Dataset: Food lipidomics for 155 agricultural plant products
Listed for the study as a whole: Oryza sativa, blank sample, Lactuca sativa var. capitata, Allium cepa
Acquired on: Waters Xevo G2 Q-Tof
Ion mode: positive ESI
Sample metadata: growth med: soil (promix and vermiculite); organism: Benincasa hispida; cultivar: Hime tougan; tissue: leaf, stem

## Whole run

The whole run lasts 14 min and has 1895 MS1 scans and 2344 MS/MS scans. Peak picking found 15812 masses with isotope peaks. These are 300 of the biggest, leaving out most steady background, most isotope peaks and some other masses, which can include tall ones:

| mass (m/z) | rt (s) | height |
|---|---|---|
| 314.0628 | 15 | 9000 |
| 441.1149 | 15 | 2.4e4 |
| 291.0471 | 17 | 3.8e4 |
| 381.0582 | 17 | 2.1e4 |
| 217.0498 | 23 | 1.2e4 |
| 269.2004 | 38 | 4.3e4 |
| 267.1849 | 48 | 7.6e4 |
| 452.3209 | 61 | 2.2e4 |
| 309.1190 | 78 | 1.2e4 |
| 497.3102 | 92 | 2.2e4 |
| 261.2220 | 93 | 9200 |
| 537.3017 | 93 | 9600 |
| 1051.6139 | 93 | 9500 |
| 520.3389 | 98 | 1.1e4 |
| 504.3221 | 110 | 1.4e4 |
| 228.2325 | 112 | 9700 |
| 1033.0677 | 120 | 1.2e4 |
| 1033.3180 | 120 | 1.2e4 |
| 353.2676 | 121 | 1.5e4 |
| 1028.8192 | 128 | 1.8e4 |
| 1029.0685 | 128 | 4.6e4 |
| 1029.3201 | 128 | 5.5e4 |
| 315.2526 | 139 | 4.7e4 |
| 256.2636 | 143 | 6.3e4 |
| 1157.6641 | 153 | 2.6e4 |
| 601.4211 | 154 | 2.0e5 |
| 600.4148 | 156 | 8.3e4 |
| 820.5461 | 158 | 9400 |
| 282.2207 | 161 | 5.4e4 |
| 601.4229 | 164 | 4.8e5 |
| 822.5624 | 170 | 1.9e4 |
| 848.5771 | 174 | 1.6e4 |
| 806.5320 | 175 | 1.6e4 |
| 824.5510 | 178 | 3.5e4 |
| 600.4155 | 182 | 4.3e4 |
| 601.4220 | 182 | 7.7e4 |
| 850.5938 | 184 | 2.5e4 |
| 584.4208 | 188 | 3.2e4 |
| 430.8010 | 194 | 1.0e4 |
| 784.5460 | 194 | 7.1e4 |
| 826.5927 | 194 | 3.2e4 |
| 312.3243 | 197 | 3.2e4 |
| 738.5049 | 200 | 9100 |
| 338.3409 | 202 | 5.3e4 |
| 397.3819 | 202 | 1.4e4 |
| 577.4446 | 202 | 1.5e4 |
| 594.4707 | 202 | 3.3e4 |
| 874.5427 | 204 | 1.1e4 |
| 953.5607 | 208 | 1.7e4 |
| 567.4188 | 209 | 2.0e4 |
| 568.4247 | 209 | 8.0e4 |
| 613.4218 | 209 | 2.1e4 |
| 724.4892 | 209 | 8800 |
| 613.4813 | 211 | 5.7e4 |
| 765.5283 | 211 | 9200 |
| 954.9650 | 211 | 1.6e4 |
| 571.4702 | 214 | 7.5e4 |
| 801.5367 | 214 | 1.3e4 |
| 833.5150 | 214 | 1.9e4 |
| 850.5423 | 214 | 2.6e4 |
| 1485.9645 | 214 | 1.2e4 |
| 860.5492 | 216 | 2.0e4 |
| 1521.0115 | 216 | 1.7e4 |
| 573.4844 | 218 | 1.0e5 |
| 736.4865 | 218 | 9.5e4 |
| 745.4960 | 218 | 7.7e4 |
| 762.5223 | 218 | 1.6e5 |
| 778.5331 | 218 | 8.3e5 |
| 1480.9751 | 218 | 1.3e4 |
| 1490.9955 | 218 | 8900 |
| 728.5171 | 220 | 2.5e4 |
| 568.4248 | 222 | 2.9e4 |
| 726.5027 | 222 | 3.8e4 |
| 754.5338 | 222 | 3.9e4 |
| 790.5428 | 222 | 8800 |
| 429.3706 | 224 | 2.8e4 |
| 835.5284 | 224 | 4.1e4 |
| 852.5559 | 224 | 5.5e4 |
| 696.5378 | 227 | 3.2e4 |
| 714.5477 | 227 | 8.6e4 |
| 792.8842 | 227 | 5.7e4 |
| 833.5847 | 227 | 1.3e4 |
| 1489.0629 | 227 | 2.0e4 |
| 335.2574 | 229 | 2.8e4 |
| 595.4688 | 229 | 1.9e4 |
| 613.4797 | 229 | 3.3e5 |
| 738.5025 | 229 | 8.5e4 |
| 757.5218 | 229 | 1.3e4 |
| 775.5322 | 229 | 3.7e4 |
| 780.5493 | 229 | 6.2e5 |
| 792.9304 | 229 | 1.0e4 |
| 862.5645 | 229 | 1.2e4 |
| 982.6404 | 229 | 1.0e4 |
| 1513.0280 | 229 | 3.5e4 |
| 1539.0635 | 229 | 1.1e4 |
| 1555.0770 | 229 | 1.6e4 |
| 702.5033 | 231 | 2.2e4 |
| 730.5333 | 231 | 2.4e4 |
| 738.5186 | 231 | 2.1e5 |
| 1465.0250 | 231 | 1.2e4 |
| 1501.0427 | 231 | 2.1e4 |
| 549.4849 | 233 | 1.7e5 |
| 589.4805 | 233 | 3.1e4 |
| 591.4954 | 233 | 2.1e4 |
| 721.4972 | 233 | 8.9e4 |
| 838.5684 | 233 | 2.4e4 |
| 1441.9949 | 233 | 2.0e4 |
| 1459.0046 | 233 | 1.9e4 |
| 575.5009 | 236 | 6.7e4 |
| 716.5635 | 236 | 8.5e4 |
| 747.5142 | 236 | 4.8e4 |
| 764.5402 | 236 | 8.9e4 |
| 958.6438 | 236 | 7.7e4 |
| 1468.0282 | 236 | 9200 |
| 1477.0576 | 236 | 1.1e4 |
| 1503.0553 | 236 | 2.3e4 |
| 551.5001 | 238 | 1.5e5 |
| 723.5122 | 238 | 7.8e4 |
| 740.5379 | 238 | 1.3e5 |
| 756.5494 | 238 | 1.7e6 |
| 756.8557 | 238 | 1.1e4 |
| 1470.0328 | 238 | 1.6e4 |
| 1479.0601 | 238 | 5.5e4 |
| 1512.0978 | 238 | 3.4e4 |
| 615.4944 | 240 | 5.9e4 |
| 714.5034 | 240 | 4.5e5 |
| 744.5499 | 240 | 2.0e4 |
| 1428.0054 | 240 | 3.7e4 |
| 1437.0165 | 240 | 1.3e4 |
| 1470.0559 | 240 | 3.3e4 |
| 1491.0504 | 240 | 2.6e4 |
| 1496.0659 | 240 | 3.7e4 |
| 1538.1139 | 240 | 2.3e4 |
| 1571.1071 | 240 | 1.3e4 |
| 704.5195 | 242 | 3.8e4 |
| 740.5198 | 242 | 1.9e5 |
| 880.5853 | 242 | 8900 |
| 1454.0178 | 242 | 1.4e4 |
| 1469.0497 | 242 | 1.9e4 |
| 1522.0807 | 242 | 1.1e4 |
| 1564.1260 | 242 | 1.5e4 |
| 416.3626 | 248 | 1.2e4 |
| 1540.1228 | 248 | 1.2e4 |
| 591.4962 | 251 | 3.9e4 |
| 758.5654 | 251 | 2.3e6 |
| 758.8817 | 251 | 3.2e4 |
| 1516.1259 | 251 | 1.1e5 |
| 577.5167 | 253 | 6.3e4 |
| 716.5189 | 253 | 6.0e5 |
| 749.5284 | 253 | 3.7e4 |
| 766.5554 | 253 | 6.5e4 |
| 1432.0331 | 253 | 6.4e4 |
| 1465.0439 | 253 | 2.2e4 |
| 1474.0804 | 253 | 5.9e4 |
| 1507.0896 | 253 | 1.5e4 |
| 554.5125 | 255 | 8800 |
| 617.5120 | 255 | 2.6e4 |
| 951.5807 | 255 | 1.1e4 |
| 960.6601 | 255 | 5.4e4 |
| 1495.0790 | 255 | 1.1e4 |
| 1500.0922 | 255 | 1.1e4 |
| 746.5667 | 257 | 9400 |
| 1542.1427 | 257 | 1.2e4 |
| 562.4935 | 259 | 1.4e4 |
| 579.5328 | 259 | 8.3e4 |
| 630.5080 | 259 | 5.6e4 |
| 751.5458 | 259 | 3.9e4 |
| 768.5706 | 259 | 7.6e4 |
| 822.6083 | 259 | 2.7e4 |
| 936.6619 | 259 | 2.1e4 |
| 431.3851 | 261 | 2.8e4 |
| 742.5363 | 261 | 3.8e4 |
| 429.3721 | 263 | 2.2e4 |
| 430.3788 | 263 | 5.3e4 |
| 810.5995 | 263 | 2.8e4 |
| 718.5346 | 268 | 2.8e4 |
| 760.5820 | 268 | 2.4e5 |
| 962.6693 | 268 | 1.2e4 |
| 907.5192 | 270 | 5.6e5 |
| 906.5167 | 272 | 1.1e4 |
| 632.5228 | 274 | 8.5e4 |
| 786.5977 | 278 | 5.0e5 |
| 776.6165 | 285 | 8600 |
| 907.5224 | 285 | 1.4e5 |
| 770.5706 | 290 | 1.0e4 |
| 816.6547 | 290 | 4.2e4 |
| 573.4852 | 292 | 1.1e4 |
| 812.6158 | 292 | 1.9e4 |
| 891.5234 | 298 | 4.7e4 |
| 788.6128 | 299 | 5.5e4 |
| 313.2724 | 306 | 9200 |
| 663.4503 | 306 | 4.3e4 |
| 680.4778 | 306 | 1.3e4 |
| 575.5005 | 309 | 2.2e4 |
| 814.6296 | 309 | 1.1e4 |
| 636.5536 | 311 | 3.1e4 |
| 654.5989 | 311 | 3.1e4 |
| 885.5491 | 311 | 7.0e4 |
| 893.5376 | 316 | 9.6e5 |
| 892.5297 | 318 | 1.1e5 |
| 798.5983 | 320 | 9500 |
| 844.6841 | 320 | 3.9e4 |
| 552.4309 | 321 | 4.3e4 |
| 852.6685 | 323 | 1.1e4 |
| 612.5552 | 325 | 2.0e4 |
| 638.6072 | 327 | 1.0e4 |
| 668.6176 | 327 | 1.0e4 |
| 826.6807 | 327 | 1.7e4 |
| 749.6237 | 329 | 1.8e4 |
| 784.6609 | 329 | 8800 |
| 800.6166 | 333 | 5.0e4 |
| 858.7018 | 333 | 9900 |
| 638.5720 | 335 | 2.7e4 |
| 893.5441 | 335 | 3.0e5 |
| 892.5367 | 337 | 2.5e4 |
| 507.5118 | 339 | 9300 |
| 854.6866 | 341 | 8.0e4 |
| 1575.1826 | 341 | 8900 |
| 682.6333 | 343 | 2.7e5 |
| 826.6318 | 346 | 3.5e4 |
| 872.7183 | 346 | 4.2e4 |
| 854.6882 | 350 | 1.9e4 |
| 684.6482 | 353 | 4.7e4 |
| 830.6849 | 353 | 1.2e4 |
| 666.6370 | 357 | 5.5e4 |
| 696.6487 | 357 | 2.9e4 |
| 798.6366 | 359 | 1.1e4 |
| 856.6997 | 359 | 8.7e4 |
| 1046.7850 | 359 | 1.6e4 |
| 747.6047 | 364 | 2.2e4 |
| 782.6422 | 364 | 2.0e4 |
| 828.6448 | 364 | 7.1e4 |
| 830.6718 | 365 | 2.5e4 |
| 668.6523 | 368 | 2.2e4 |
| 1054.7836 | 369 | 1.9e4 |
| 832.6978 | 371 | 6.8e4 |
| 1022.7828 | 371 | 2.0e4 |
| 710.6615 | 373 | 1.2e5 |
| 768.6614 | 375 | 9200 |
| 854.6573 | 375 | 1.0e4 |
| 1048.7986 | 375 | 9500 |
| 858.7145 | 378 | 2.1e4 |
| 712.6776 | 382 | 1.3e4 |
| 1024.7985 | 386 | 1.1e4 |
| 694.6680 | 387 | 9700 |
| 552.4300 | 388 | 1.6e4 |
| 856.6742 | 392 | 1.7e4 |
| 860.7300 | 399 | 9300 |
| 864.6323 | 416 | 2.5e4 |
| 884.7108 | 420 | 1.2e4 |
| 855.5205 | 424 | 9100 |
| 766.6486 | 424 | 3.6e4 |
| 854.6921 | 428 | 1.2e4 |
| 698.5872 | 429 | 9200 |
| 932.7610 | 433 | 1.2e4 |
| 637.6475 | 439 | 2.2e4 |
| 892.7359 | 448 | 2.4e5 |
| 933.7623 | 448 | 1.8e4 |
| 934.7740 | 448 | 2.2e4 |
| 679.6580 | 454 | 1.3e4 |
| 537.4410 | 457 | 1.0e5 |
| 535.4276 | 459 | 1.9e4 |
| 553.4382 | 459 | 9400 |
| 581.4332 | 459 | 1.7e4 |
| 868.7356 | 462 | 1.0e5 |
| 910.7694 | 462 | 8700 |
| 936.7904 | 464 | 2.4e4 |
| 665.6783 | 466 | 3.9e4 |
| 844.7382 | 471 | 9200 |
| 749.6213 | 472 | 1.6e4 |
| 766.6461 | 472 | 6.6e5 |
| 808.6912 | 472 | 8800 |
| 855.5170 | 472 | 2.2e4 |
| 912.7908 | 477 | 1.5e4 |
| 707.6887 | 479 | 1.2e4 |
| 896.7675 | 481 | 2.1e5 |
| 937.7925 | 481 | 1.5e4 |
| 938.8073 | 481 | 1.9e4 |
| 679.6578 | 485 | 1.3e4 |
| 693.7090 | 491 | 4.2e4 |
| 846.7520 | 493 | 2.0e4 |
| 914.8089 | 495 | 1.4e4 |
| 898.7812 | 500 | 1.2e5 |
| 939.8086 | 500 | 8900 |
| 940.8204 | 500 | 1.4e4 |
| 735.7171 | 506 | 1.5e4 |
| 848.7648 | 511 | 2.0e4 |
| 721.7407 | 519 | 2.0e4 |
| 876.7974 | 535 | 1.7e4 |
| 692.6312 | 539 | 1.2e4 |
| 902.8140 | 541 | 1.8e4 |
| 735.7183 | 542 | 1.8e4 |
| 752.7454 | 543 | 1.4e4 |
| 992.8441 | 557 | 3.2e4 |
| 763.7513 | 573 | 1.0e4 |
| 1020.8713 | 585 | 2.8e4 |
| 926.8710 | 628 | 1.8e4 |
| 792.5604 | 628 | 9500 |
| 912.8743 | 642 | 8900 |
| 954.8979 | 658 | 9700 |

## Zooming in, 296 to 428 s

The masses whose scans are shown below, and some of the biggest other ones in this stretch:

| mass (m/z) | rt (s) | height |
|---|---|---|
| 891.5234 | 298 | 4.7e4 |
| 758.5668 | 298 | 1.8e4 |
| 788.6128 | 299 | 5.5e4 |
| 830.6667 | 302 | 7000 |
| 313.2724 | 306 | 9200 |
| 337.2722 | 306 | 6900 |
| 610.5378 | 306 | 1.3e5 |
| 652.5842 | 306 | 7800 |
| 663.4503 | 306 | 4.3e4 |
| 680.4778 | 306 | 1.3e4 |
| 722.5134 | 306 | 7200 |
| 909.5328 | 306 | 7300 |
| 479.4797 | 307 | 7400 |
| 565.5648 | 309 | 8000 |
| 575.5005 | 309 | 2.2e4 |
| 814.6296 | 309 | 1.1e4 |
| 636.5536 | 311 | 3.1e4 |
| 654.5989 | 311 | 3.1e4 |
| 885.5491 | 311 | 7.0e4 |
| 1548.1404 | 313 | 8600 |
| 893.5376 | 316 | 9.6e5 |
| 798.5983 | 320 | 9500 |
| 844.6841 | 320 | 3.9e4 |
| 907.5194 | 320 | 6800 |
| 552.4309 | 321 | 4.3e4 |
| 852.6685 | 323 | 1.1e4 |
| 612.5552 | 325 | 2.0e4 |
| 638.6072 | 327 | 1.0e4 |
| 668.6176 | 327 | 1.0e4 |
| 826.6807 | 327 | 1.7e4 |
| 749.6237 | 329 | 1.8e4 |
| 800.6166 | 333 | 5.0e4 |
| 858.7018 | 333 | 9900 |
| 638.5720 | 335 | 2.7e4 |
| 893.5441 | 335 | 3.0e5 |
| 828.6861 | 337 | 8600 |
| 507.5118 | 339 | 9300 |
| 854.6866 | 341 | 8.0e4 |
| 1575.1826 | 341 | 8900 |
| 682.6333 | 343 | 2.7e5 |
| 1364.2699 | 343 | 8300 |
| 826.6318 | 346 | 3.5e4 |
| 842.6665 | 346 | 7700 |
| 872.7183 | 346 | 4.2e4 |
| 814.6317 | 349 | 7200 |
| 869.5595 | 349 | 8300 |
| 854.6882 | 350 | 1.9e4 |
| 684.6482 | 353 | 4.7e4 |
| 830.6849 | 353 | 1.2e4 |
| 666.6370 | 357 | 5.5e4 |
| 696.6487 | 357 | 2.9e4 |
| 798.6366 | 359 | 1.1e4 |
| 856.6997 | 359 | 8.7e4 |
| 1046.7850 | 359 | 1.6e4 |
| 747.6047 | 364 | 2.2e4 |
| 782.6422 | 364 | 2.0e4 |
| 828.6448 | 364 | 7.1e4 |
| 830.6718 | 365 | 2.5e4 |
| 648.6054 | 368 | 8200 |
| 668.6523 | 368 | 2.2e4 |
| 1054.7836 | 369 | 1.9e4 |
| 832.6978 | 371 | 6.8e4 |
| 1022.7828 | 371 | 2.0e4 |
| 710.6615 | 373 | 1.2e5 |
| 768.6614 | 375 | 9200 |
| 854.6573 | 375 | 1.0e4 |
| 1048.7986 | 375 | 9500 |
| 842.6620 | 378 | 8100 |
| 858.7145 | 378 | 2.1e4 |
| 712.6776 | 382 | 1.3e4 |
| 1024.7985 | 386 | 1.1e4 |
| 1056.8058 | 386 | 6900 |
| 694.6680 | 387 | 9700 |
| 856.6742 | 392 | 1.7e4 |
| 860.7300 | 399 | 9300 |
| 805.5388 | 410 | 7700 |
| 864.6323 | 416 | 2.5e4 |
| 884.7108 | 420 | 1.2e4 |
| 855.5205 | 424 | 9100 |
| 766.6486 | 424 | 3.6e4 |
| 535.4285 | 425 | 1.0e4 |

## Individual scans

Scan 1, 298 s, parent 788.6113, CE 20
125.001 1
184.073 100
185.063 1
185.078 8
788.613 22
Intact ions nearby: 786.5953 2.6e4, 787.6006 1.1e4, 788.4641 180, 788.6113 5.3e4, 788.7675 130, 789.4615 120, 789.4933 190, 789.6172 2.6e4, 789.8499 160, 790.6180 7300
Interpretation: Likely formula C44H86NO8P ([M+H]+, ion C44H87NO8P+). Estimated probability 0.99. Class: Glycerophospholipids.
Annotated peaks: 184.073: C5H15NO4P+; 788.613: C44H87NO8P+ (precursor)

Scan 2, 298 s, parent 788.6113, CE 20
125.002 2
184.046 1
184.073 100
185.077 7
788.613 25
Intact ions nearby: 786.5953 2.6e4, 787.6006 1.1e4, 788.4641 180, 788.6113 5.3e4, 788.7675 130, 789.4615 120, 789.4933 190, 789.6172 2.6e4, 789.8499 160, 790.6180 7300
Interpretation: Likely formula C44H86NO8P ([M+H]+, ion C44H87NO8P+). Estimated probability 0.99. Class: Glycerophospholipids.
Annotated peaks: 184.073: C5H15NO4P+

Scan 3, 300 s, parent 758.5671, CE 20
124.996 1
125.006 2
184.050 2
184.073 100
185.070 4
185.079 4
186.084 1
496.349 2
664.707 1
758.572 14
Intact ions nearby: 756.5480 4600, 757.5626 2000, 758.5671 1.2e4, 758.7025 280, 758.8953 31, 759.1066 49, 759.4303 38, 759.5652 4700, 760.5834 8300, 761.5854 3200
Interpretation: Level 3: PC 34:2 | C42H80NO8P | [M+H]+.
Annotated peaks: 184.073: C5H15NO4P+; 758.572: C42H81NO8P+ (precursor)

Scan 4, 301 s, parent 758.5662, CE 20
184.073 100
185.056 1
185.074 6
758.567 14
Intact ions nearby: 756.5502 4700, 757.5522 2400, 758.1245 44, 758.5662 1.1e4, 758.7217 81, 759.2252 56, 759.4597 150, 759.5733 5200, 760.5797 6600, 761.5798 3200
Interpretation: Likely formula C42H80NO8P ([M+H]+, ion C42H81NO8P+). Estimated probability 0.93. Class: Glycerophospholipids.
Annotated peaks: 184.073: C5H15NO4P+; 758.567: C42H81NO8P+ (precursor)

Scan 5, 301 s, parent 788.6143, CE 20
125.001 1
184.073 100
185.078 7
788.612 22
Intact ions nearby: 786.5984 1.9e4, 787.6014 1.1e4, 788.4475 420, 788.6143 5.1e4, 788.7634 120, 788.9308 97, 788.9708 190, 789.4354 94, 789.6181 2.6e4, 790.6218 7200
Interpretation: Likely formula C44H86NO8P ([M+H]+, ion C44H87NO8P+). Estimated probability 0.99. Class: Glycerophospholipids.
Annotated peaks: 184.073: C5H15NO4P+

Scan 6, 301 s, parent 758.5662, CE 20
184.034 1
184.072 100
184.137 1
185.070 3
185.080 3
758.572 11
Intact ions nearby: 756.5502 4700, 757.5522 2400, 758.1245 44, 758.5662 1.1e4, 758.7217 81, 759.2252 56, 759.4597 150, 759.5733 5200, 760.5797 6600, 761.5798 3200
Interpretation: phosphatidylcholine; PC 34:2; C42H80NO8P; [M+H]+. Sum composition; the individual chains are not resolved.
Annotated peaks: 184.072: C5H15NO4P+; 758.572: C42H81NO8P+ (precursor)

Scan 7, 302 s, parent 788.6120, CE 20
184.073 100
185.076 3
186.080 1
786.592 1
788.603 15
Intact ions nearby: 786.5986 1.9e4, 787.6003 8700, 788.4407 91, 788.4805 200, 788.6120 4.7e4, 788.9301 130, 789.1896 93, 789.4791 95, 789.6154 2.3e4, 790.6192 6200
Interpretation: Likely formula C44H86NO8P ([M+H]+, ion C44H87NO8P+). Estimated probability 0.99. Class: Glycerophospholipids.
Annotated peaks: 184.073: C5H15NO4P+

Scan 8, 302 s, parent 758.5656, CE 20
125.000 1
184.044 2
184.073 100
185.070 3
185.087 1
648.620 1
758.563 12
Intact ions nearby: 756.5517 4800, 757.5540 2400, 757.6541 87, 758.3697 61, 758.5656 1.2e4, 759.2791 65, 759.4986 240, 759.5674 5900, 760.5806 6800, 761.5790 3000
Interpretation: [M+H]+ of PC 34:2, C42H80NO8P (rule-based lipid annotation). Sum composition; the individual chains are not resolved.
Annotated peaks: 184.073: C5H15NO4P+; 758.563: C42H81NO8P+ (precursor)

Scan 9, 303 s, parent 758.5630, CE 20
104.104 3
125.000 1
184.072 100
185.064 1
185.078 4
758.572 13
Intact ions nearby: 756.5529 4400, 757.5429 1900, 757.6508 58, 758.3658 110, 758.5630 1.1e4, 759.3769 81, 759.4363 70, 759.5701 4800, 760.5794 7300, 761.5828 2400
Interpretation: Level 3: PC 34:2 | C42H80NO8P | [M+H]+.

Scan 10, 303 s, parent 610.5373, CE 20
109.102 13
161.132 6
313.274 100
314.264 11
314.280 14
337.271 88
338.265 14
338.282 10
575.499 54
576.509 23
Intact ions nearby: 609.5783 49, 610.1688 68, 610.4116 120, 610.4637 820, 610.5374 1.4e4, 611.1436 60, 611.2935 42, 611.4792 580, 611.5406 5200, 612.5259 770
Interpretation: Fragments are those of a diacylglycerol. Mass fits DG 16:0_18:2, C37H68O5, as [M+NH4]+.
Annotated peaks: 109.102: C8H13+; 161.132: C12H17+; 313.274: C19H37O3+; 337.271: C21H37O3+; 576.509: C37H68O4+•

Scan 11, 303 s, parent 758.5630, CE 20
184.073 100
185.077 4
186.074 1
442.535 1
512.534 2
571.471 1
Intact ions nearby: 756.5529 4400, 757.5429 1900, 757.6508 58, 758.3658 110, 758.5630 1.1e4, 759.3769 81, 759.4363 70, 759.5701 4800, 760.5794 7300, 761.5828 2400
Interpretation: Level 3: PC 34:2 | C42H80NO8P | [M+H]+.
Annotated peaks: 184.073: C5H15NO4P+

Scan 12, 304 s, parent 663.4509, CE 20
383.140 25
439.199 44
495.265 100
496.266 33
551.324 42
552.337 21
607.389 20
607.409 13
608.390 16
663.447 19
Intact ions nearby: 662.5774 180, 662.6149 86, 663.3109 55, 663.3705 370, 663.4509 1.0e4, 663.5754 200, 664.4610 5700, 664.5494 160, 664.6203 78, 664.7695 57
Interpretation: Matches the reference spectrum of Tris(2,4-di-tert-butylphenyl)phosphate. Formula C42H63O4P, ion [M+H]+, structure CC(C)(C)c1ccc(OP(=O)(Oc2ccc(C(C)(C)C)cc2C(C)(C)C)Oc2ccc(C(C)(C)C)cc2C(C)(C)C)c(C(C)(C)C)c1. Belongs to Organic phosphoric acids and derivatives.
Annotated peaks: 383.140: C22H24O4P+; 495.265: C30H40O4P+; 552.337: C34H49O4P+•; 607.389: C38H56O4P+ loss of C4H8; 663.447: C42H64O4P+ (precursor)

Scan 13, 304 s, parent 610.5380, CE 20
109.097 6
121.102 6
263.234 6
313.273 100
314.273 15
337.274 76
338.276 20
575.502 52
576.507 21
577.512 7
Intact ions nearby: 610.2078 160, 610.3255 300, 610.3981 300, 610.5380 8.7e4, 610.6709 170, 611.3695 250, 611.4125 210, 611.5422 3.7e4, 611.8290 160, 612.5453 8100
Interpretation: The fragments point to diacylglycerol: DG 16:0_18:2, C37H68O5, [M+NH4]+. Chain lengths come from the fragments; sn-positions and double-bond positions are open.
Annotated peaks: 121.102: C9H13+; 313.273: C19H37O3+; 337.274: C21H37O3+; 575.502: C37H67O4+ loss of H2O + NH3

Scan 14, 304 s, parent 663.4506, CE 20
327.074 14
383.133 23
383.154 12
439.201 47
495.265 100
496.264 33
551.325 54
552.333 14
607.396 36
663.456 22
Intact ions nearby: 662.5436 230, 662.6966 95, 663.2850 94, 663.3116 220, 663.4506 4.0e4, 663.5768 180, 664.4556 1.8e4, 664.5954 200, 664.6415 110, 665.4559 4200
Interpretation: Putatively Tris(2,4-di-tert-butylphenyl)phosphate (C42H63O4P, [M+H]+): c1(C(C)(C)C)ccc(OP(=O)(Oc2ccc(C(C)(C)C)cc2C(C)(C)C)Oc2ccc(C(C)(C)C)cc2C(C)(C)C)c(C(C)(C)C)c1. Belongs to Organic acids and derivatives > Organic phosphoric acids and derivatives.
Annotated peaks: 439.201: C26H32O4P+; 495.265: C30H40O4P+; 551.325: C34H48O4P+; 552.333: C34H49O4P+•; 663.456: C42H64O4P+ (precursor)

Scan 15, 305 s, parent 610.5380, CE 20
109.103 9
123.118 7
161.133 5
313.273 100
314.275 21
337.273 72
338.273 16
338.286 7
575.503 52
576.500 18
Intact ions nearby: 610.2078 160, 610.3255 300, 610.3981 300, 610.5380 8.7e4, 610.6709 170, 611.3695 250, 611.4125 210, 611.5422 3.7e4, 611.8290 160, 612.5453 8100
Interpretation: DG 16:0_18:2, C37H68O5, [M+NH4]+; diacylglycerol by its class-specific fragments. Double-bond positions are not determined.
Annotated peaks: 161.133: C12H17+; 313.273: C19H37O3+; 337.273: C21H37O3+; 575.503: C37H67O4+ loss of H2O + NH3; 576.500: C36H66NO4+

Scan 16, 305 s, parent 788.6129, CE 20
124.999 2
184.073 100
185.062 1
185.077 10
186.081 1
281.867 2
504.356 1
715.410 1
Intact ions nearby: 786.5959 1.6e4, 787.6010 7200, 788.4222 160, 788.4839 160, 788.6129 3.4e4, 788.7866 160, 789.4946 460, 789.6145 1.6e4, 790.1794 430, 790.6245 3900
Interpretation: phosphatidylcholine; PC 36:1; C44H86NO8P; [M+H]+. Sum composition; the individual chains are not resolved.
Annotated peaks: 184.073: C5H15NO4P+

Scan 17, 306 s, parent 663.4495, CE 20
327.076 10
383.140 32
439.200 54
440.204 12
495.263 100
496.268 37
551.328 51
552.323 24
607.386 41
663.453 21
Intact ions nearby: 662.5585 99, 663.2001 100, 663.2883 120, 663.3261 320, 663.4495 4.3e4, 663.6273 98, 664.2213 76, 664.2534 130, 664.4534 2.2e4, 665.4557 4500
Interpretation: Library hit: Tris(2,4-di-tert-butylphenyl)phosphate; C42H63O4P; [M+H]+; CC(C)(C)c1ccc(OP(=O)(Oc2ccc(C(C)(C)C)cc2C(C)(C)C)Oc2ccc(C(C)(C)C)cc2C(C)(C)C)c(C(C)(C)C)c1. (Organic phosphoric acids and derivatives).
Annotated peaks: 327.076: C18H16O4P+; 383.140: C22H24O4P+; 495.263: C30H40O4P+; 551.328: C34H48O4P+; 663.453: C42H64O4P+ (precursor)

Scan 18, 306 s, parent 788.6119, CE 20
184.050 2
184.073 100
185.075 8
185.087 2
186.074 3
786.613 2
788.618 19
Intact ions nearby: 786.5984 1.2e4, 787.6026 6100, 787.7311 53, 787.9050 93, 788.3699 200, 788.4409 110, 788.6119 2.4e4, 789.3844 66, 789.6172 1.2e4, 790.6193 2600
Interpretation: Level 3: PC 36:1 | C44H86NO8P | [M+H]+.
Annotated peaks: 184.073: C5H15NO4P+; 788.618: C44H87NO8P+ (precursor)

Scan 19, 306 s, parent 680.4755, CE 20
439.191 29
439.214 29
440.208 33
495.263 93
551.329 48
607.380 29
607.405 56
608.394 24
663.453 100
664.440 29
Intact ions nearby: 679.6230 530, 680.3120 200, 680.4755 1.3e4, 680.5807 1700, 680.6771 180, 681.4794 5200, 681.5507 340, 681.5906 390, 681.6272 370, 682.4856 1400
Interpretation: Elutes with scan 12, and together they fit one molecule, C42H63O4P, as [M+H]+ there and [M+NH4]+ here. So this ion is probably C42H67NO4P+.
Annotated peaks: 440.208: C26H33O4P+•; 495.263: C30H40O4P+; 551.329: C34H48O4P+; 663.453: C42H64O4P+ loss of NH3

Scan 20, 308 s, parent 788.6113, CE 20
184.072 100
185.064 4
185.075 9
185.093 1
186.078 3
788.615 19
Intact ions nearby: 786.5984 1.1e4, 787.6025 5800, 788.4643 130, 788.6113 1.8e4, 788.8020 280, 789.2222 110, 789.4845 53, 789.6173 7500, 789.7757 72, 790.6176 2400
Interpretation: phosphatidylcholine; PC 36:1; C44H86NO8P; [M+H]+.
Annotated peaks: 184.072: C5H15NO4P+; 788.615: C44H87NO8P+ (precursor)

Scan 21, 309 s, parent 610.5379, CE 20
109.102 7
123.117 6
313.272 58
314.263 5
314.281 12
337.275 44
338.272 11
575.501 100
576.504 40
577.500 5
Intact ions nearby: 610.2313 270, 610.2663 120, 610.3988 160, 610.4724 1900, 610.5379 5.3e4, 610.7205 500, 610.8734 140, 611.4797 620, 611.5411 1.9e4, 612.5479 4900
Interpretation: [M+NH4]+ of DG 16:0_18:2, C37H68O5 (rule-based lipid annotation).
Annotated peaks: 109.102: C8H13+; 123.117: C9H15+; 313.272: C19H37O3+; 337.275: C21H37O3+; 575.501: C37H67O4+ loss of H2O + NH3

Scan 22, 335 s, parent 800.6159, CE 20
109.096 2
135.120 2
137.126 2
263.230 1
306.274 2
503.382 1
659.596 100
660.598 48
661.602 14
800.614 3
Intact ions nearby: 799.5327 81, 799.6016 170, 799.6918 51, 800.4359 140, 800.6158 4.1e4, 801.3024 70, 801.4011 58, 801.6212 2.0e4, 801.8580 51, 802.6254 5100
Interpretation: Fragments are those of a phosphatidylethanolamine. Mass fits PE 40:2, C45H86NO8P, as [M+H]+. Only the total of carbons and double bonds is known.
Annotated peaks: 659.596: C43H79O4+; 800.614: C45H87NO8P+ (precursor)

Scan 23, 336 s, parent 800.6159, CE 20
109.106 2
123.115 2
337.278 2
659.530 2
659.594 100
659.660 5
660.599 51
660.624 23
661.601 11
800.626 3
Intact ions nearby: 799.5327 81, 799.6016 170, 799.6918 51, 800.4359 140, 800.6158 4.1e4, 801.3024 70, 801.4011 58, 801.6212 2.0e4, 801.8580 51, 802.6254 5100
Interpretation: [M+H]+ of PE 40:2, C45H86NO8P (rule-based lipid annotation).
Annotated peaks: 659.594: C43H79O4+; 800.626: C45H87NO8P+ (precursor)

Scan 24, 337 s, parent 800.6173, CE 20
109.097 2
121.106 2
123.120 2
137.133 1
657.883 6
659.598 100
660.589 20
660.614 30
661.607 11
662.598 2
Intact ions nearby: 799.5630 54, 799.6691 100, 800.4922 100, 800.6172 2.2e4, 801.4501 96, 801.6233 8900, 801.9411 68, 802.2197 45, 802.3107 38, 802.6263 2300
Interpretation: PE 40:2, C45H86NO8P, [M+H]+; phosphatidylethanolamine by its class-specific fragments.
Annotated peaks: 659.598: C43H79O4+

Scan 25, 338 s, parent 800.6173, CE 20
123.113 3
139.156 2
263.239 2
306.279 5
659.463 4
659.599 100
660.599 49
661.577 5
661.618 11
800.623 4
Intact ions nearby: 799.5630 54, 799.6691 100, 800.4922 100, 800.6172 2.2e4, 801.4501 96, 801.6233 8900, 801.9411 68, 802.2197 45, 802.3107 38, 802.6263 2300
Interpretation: [M+H]+ of PE 40:2, C45H86NO8P (rule-based lipid annotation). Sum composition; the individual chains are not resolved.
Annotated peaks: 306.279: C20H36NO+; 659.599: C43H79O4+; 661.577: C42H77O5+; 800.623: C45H87NO8P+ (precursor)

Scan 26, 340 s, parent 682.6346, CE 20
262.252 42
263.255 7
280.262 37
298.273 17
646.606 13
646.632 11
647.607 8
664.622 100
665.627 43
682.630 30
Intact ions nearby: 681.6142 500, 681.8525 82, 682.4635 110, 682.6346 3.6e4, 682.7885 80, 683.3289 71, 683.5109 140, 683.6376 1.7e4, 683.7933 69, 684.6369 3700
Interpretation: Likely formula C42H83NO5 ([M+H]+, ion C42H84NO5+). Estimated probability 0.96. Class: Sphingolipids.
Annotated peaks: 262.252: C18H32N+; 280.262: C18H34NO+; 298.273: C18H36NO2+; 664.622: C42H82NO4+ loss of H2O; 682.630: C42H84NO5+ (precursor)

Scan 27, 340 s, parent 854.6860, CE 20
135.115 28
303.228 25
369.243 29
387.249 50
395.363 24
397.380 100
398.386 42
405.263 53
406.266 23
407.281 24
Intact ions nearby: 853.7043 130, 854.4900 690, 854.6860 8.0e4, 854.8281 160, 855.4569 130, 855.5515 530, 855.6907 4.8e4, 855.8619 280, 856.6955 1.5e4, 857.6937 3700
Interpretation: The ion is C53H92NO7+. Estimated probability 0.92. Class: Steroids and steroid derivatives.
Annotated peaks: 369.243: C24H33O3+; 397.380: C29H49+; 405.263: C24H37O5+

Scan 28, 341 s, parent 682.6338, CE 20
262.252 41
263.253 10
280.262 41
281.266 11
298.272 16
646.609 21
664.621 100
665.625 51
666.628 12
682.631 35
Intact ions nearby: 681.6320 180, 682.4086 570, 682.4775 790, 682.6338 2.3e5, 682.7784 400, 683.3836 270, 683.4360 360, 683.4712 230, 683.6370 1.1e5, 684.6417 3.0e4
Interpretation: Likely formula C42H83NO5 ([M+H]+, ion C42H84NO5+). Estimated probability 0.98. Class: Sphingolipids.
Annotated peaks: 262.252: C18H32N+; 280.262: C18H34NO+; 298.272: C18H36NO2+; 646.609: C42H80NO3+ loss of 2 H2O; 664.621: C42H82NO4+ loss of H2O; 682.631: C42H84NO5+ (precursor)

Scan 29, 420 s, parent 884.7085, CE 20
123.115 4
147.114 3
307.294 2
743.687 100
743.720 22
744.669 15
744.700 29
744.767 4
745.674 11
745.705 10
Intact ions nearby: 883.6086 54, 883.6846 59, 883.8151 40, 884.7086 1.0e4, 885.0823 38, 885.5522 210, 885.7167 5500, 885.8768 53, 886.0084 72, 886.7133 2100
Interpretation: PE 46:2, C51H98NO8P, [M+H]+; phosphatidylethanolamine by its class-specific fragments.
Annotated peaks: 743.687: C49H91O4+; 744.700: C45H95NO4P+; 745.674: C48H89O5+

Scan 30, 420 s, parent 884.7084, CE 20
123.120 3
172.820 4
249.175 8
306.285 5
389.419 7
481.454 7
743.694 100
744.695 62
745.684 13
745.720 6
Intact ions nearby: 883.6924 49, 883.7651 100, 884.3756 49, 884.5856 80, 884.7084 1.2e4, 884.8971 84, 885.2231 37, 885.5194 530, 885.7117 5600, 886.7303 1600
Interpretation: Level 3: PE 46:2 | C51H98NO8P | [M+H]+.
Annotated peaks: 743.694: C49H91O4+; 744.695: C45H95NO4P+; 745.684: C45H94O5P+

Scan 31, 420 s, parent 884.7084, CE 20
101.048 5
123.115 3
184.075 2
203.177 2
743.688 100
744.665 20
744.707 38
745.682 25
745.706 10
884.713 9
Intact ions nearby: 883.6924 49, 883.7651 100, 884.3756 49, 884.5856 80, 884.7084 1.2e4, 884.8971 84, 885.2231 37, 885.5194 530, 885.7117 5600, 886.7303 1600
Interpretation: Fragments are those of a phosphatidylethanolamine. Mass fits PE 46:2, C51H98NO8P, as [M+H]+.
Annotated peaks: 743.688: C49H91O4+; 744.665: C44H91NO5P+; 745.682: C45H94O5P+; 745.706: C49H93O4+; 884.713: C51H99NO8P+ (precursor)

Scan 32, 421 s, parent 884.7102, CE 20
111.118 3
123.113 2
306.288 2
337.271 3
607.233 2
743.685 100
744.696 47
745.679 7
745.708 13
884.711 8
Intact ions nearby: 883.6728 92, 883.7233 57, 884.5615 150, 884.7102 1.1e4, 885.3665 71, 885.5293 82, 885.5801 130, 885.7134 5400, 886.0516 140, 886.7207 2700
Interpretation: Fragments are those of a phosphatidylethanolamine. Mass fits PE 46:2, C51H98NO8P, as [M+H]+.
Annotated peaks: 744.696: C45H95NO4P+; 745.708: C49H93O4+; 884.711: C51H99NO8P+ (precursor)

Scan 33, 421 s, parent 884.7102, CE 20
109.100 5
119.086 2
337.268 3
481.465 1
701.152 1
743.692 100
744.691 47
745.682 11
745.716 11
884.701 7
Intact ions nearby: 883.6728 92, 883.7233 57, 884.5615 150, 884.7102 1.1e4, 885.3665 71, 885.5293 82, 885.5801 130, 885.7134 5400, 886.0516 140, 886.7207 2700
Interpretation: PE 46:2, C51H98NO8P, [M+H]+; phosphatidylethanolamine by its class-specific fragments.
Annotated peaks: 109.100: C8H13+; 743.692: C49H91O4+; 745.682: C45H94O5P+; 884.701: C51H99NO8P+ (precursor)

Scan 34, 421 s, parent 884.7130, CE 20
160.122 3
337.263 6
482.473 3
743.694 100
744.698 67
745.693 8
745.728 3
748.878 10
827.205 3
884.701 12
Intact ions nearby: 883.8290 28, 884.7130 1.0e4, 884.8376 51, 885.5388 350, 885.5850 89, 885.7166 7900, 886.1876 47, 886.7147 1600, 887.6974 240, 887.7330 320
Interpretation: Likely formula C51H98NO8P ([M+H]+, ion C51H99NO8P+). Estimated probability 0.96. Class: Glycerophospholipids.
Annotated peaks: 743.694: C49H91O4+; 744.698: C45H95NO4P+; 884.701: C51H99NO8P+ (precursor)

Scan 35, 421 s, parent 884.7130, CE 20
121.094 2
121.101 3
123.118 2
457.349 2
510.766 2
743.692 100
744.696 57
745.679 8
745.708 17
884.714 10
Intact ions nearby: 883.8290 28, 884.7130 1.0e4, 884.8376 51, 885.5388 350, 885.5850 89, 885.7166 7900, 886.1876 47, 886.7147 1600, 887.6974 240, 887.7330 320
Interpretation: Likely formula C51H98NO8P ([M+H]+, ion C51H99NO8P+). Estimated probability 0.98. Class: Glycerophospholipids.
Annotated peaks: 743.692: C49H91O4+; 744.696: C45H95NO4P+; 745.708: C49H93O4+; 884.714: C51H99NO8P+ (precursor)

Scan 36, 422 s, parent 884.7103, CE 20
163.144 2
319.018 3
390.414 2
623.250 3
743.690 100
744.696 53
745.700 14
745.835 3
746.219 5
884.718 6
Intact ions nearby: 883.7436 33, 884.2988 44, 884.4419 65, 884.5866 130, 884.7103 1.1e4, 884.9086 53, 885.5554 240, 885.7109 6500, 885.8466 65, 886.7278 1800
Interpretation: [M+H]+ of PE 46:2, C51H98NO8P (rule-based lipid annotation).
Annotated peaks: 743.690: C49H91O4+; 744.696: C45H95NO4P+; 884.718: C51H99NO8P+ (precursor)

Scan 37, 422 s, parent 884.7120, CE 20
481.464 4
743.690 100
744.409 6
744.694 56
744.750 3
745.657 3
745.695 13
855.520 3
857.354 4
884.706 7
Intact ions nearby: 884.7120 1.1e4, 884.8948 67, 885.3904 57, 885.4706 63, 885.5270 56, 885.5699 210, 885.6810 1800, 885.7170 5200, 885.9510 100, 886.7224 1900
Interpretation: Likely formula C51H98NO8P ([M+H]+, ion C51H99NO8P+). Estimated probability 0.97. Class: Glycerophospholipids.
Annotated peaks: 743.690: C49H91O4+; 884.706: C51H99NO8P+ (precursor)

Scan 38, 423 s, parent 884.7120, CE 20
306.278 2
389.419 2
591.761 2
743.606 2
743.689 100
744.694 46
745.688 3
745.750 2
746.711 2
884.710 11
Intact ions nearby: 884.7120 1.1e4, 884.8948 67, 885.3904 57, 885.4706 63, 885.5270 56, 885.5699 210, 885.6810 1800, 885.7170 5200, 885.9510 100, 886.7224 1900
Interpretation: The ion is C51H99NO8P+. Estimated probability 0.99. Class: Glycerophospholipids.
Annotated peaks: 743.689: C49H91O4+; 884.710: C51H99NO8P+ (precursor)

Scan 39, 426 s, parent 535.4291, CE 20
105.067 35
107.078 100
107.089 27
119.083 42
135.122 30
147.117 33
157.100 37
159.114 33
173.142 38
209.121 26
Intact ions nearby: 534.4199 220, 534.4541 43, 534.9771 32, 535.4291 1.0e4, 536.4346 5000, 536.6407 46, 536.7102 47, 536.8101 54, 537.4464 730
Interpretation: Best ion formula, uncertain: C40H55+. A better scan would help confirm this. Some main peaks are unassigned, so the spectrum may be mixed.

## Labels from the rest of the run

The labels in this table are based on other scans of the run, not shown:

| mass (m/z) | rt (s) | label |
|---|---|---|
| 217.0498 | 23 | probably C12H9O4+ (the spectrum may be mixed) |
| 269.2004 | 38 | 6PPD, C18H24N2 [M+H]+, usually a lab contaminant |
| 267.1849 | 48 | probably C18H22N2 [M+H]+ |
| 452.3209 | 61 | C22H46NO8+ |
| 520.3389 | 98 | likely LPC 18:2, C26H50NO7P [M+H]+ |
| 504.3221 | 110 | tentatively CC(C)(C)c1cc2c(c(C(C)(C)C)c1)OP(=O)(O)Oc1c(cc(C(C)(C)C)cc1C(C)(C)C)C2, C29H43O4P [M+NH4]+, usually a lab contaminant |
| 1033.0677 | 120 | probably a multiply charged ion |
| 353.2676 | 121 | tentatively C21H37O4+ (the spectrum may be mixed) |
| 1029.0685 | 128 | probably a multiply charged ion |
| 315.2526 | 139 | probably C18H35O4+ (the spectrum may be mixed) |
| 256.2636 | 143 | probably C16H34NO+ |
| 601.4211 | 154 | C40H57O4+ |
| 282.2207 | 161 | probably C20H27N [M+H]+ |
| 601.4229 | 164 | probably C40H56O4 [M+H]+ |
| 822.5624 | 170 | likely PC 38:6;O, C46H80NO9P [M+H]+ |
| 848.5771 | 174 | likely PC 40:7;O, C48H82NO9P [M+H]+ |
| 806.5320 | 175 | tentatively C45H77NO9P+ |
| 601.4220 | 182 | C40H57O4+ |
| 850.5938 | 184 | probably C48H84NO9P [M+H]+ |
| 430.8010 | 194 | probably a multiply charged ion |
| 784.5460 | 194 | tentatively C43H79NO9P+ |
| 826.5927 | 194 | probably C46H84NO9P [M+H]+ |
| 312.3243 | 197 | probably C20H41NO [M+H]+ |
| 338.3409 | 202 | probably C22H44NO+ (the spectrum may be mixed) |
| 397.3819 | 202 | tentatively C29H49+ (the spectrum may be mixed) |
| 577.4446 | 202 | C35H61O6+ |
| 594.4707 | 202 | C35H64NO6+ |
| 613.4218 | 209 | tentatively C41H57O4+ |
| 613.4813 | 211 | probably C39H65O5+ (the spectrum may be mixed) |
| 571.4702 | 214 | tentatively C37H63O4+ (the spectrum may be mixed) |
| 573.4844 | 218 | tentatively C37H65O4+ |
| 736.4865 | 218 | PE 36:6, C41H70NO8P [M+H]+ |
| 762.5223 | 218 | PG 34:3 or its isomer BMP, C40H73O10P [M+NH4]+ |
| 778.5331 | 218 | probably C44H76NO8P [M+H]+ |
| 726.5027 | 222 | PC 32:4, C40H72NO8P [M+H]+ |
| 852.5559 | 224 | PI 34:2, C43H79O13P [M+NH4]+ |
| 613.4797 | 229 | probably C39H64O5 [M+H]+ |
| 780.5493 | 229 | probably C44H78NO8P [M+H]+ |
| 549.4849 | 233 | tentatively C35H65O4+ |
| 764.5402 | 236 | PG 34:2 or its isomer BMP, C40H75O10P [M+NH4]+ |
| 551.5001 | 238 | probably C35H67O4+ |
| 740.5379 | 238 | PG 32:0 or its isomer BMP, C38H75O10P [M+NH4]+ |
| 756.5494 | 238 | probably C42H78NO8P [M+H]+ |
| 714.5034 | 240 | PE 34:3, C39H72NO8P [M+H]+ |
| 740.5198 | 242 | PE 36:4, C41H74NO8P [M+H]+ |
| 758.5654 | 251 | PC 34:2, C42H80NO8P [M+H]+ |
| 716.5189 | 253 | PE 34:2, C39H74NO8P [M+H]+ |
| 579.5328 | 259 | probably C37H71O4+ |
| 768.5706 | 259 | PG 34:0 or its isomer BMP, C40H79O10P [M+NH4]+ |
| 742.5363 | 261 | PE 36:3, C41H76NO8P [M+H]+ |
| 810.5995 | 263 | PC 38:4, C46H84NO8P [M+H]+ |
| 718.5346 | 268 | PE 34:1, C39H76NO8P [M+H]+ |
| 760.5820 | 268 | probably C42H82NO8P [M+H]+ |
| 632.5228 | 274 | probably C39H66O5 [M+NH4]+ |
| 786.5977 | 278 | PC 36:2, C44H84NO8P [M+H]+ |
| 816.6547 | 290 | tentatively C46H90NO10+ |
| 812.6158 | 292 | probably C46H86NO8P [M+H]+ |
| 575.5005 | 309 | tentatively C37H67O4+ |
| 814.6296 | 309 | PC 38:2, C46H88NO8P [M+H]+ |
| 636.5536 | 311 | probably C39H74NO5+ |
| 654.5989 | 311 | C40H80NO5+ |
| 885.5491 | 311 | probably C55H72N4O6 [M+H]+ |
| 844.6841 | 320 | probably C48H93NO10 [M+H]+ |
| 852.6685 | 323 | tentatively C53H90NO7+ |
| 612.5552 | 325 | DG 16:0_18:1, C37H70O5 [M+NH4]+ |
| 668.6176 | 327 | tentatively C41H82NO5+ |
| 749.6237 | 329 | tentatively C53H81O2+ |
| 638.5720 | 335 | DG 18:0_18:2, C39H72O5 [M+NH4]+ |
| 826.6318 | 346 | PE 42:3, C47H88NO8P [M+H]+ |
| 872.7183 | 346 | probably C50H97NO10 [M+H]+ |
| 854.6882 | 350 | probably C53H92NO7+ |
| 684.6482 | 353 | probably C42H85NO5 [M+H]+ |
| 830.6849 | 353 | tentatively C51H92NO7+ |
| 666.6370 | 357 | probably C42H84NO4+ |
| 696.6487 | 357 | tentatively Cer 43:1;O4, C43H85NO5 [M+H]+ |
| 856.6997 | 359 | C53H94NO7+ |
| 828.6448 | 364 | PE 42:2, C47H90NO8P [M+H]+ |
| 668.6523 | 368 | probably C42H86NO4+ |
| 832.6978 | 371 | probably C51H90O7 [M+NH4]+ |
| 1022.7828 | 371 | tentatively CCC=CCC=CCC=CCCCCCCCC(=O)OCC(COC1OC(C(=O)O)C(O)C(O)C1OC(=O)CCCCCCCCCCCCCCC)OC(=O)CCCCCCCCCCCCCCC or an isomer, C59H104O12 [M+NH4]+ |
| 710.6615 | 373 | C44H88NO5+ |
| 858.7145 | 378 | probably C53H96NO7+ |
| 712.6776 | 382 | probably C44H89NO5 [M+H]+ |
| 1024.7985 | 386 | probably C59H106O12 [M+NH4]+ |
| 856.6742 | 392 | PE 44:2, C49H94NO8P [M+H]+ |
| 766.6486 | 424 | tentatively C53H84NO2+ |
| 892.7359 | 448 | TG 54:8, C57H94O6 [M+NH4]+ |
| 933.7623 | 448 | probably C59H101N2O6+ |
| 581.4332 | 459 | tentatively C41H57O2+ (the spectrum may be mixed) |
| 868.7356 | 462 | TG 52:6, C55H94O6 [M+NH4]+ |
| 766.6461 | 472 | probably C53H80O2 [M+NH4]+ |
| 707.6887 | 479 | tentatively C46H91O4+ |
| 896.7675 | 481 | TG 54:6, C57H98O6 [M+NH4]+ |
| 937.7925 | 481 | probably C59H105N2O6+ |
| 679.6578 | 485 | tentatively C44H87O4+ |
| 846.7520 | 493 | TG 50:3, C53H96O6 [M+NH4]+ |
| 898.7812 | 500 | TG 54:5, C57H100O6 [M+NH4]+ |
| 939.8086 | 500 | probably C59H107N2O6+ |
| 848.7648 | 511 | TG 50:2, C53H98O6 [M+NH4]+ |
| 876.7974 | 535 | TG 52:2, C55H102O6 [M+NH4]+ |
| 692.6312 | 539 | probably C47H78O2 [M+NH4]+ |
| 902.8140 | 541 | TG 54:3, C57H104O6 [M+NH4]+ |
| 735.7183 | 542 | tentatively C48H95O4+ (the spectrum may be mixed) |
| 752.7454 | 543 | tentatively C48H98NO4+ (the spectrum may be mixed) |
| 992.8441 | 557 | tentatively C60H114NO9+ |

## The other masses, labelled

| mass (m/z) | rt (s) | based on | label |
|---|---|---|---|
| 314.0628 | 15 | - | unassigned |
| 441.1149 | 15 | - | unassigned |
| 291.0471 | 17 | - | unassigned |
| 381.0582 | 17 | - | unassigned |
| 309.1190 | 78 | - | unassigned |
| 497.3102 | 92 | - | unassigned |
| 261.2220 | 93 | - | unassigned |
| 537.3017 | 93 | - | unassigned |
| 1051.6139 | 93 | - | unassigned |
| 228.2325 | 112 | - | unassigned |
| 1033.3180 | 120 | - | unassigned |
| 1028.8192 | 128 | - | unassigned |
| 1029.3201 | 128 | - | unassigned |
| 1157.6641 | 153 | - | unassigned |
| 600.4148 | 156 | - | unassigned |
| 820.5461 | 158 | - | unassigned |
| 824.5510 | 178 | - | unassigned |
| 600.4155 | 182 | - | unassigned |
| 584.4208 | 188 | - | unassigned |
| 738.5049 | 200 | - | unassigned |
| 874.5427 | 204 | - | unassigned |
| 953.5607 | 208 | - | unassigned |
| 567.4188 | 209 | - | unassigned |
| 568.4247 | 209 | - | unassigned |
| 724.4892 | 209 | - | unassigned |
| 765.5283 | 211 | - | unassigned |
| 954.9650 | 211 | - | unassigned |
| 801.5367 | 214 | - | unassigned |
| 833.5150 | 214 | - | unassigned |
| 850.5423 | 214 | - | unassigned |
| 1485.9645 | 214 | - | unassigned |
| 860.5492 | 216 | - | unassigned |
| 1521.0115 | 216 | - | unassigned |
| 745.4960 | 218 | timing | probably [M+H]+ of the molecule that gives 762.5223 (PG 34:3 or its isomer BMP) |
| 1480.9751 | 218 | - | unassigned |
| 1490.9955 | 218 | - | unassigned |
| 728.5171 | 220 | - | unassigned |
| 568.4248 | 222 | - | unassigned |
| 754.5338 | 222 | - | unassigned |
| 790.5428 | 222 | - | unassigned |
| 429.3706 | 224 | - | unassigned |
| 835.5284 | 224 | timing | probably [M+H]+ of the molecule that gives 852.5559 (PI 34:2) |
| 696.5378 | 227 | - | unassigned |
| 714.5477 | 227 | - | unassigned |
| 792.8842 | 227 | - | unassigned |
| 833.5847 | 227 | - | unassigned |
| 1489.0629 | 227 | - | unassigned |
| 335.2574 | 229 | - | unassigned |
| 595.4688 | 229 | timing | probably [M+H-H2O]+ of the molecule that gives 613.4797 (C39H64O5) |
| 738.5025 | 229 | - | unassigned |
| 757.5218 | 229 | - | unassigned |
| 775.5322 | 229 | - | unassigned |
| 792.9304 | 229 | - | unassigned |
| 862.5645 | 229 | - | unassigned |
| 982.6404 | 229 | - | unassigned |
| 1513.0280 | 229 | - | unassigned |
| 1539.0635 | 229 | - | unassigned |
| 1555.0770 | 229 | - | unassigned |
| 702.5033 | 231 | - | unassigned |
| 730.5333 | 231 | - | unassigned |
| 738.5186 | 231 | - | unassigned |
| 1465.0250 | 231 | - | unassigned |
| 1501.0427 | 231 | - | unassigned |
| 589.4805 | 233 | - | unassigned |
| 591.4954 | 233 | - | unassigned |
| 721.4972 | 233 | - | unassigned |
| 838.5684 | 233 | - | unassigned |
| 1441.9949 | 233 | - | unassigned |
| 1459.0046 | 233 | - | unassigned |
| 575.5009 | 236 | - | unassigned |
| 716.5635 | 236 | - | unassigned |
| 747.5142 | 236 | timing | probably [M+H]+ of the molecule that gives 764.5402 (PG 34:2 or its isomer BMP) |
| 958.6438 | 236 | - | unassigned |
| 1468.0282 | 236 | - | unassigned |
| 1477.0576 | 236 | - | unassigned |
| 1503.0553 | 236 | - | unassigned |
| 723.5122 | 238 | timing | probably [M+H]+ of the molecule that gives 740.5379 (PG 32:0 or its isomer BMP) |
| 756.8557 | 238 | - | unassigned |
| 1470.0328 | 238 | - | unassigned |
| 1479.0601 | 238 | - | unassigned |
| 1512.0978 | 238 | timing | probably [2M+H]+ of the molecule that gives 756.5494 (C42H78NO8P) |
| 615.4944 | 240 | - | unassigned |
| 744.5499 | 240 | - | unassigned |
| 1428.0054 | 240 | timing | probably [2M+H]+ of the molecule that gives 714.5034 (PE 34:3) |
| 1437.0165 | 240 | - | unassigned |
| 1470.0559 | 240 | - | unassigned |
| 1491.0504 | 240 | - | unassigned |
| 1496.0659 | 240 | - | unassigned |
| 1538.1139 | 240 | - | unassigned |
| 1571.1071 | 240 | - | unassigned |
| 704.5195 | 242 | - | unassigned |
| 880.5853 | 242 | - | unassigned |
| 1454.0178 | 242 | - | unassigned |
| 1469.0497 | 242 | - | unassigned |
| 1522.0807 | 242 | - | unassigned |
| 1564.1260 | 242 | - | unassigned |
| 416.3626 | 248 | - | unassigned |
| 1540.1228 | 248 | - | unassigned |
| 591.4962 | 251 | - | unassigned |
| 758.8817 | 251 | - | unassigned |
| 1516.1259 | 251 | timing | probably [2M+H]+ of the molecule that gives 758.5654 (PC 34:2) |
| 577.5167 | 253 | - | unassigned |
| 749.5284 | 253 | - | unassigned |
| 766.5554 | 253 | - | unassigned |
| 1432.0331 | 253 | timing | probably [2M+H]+ of the molecule that gives 716.5189 (PE 34:2) |
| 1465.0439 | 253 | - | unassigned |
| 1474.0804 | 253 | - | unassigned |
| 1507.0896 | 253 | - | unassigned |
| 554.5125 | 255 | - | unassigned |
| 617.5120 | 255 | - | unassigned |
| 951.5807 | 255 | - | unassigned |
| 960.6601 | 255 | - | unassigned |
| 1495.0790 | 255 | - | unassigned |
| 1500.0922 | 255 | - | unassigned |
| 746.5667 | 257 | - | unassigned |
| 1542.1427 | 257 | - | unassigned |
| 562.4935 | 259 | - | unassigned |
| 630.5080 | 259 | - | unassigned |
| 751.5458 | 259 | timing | probably [M+H]+ of the molecule that gives 768.5706 (PG 34:0 or its isomer BMP) |
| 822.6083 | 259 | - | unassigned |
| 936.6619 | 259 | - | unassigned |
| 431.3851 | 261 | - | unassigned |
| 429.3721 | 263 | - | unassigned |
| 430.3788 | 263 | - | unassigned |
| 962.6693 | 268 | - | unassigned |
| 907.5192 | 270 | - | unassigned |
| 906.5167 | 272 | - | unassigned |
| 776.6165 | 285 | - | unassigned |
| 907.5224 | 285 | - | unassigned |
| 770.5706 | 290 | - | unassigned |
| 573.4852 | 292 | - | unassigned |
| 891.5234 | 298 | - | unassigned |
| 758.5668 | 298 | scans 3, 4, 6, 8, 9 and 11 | PC 34:2, C42H80NO8P [M+H]+ |
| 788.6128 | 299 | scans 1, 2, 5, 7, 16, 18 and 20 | PC 36:1, C44H86NO8P [M+H]+ |
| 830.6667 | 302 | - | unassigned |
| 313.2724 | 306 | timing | probably an in-source fragment of the molecule that gives 610.5378 (DG 16:0_18:2) |
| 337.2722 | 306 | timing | probably an in-source fragment of the molecule that gives 610.5378 (DG 16:0_18:2) |
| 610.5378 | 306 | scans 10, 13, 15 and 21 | DG 16:0_18:2, C37H68O5 [M+NH4]+ |
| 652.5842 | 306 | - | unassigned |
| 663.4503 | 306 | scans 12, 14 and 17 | putatively Tris(2,4-di-tert-butylphenyl)phosphate, C42H63O4P [M+H]+, usually a lab contaminant |
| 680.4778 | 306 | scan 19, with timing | probably [M+NH4]+ of the molecule that gives 663.4503 (putatively Tris(2,4-di-tert-butylphenyl)phosphate), usually a lab contaminant |
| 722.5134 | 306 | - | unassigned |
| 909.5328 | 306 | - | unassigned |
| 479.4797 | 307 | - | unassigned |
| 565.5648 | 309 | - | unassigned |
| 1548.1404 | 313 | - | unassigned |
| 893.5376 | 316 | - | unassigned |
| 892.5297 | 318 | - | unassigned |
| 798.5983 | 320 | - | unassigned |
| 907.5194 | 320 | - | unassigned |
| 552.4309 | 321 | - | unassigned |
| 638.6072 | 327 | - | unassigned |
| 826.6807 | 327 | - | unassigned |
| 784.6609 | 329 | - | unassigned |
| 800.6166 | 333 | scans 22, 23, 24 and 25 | PE 40:2, C45H86NO8P [M+H]+ |
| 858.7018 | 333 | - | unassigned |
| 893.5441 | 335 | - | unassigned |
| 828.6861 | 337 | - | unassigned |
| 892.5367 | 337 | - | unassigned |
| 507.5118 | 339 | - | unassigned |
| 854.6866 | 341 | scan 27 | C53H92NO7+ |
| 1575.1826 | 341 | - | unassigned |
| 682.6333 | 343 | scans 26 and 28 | probably C42H83NO5 [M+H]+ |
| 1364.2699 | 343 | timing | probably [2M+H]+ of the molecule that gives 682.6333 (C42H83NO5) |
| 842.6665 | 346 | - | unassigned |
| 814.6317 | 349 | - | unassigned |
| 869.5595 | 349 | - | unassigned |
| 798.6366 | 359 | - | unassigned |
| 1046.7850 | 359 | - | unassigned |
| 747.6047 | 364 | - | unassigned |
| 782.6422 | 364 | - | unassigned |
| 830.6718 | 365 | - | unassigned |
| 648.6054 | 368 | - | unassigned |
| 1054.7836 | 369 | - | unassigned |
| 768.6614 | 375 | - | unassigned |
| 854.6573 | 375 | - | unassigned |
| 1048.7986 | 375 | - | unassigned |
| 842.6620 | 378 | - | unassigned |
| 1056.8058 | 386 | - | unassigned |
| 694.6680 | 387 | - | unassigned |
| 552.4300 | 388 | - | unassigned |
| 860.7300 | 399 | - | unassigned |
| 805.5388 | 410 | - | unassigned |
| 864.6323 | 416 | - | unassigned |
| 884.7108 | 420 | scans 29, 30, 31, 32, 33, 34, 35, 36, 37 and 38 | PE 46:2, C51H98NO8P [M+H]+ |
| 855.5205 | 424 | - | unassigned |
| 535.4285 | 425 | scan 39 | tentatively C40H55+ (the spectrum may be mixed) |
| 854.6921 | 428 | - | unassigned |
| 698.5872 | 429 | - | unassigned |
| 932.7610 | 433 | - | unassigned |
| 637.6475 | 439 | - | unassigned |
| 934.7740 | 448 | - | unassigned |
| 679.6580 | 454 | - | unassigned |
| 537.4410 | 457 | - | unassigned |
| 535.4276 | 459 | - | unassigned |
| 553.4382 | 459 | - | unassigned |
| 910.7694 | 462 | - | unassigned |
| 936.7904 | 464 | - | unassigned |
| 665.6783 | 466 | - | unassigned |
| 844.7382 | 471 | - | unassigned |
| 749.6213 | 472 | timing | probably [M+H]+ of the molecule that gives 766.6461 (C53H80O2) |
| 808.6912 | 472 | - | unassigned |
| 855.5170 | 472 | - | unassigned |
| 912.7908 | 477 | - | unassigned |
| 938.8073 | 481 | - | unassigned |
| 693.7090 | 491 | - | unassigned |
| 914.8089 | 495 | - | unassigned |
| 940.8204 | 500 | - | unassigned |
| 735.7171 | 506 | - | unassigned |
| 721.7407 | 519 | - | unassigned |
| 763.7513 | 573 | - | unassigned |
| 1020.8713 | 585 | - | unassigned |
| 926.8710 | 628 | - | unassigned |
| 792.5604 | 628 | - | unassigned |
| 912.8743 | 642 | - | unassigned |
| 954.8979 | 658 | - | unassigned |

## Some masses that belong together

- At 218 s, 2 masses probably come from one molecule, PG 34:3 or its isomer BMP (C40H73O10P): 762.5223 [M+NH4]+ and 745.4960 [M+H]+.
- At 224 s, 2 masses probably come from one molecule, PI 34:2 (C43H79O13P): 852.5559 [M+NH4]+ and 835.5284 [M+H]+.
- At 229 s, 2 masses probably come from one molecule, C39H64O5: 613.4797 [M+H]+ and 595.4688 [M+H-H2O]+.
- At 236 s, 2 masses probably come from one molecule, PG 34:2 or its isomer BMP (C40H75O10P): 764.5402 [M+NH4]+ and 747.5142 [M+H]+.
- At 238 s, 2 masses probably come from one molecule, PG 32:0 or its isomer BMP (C38H75O10P): 740.5379 [M+NH4]+ and 723.5122 [M+H]+.
- At 238 s, 2 masses probably come from one molecule, C42H78NO8P: 756.5494 [M+H]+ and 1512.0978 [2M+H]+.
- At 240 s, 2 masses probably come from one molecule, PE 34:3 (C39H72NO8P): 714.5034 [M+H]+ and 1428.0054 [2M+H]+.
- At 251 s, 2 masses probably come from one molecule, PC 34:2 (C42H80NO8P): 758.5654 [M+H]+ and 1516.1259 [2M+H]+.
- At 253 s, 2 masses probably come from one molecule, PE 34:2 (C39H74NO8P): 716.5189 [M+H]+ and 1432.0331 [2M+H]+.
- At 259 s, 2 masses probably come from one molecule, PG 34:0 or its isomer BMP (C40H79O10P): 768.5706 [M+NH4]+ and 751.5458 [M+H]+.
- At 306 s, 3 masses probably come from one molecule, DG 16:0_18:2 (C37H68O5): 610.5378 [M+NH4]+, 313.2724 fragment and 337.2722 fragment.
- At 306 s, 2 masses probably come from one molecule, putatively Tris(2,4-di-tert-butylphenyl)phosphate (C42H63O4P), usually a lab contaminant: 663.4503 [M+H]+ and 680.4778 [M+NH4]+.
- At 343 s, 2 masses probably come from one molecule, C42H83NO5: 682.6333 [M+H]+ and 1364.2699 [2M+H]+.
- At 472 s, 2 masses probably come from one molecule, C53H80O2: 766.6461 [M+NH4]+ and 749.6213 [M+H]+.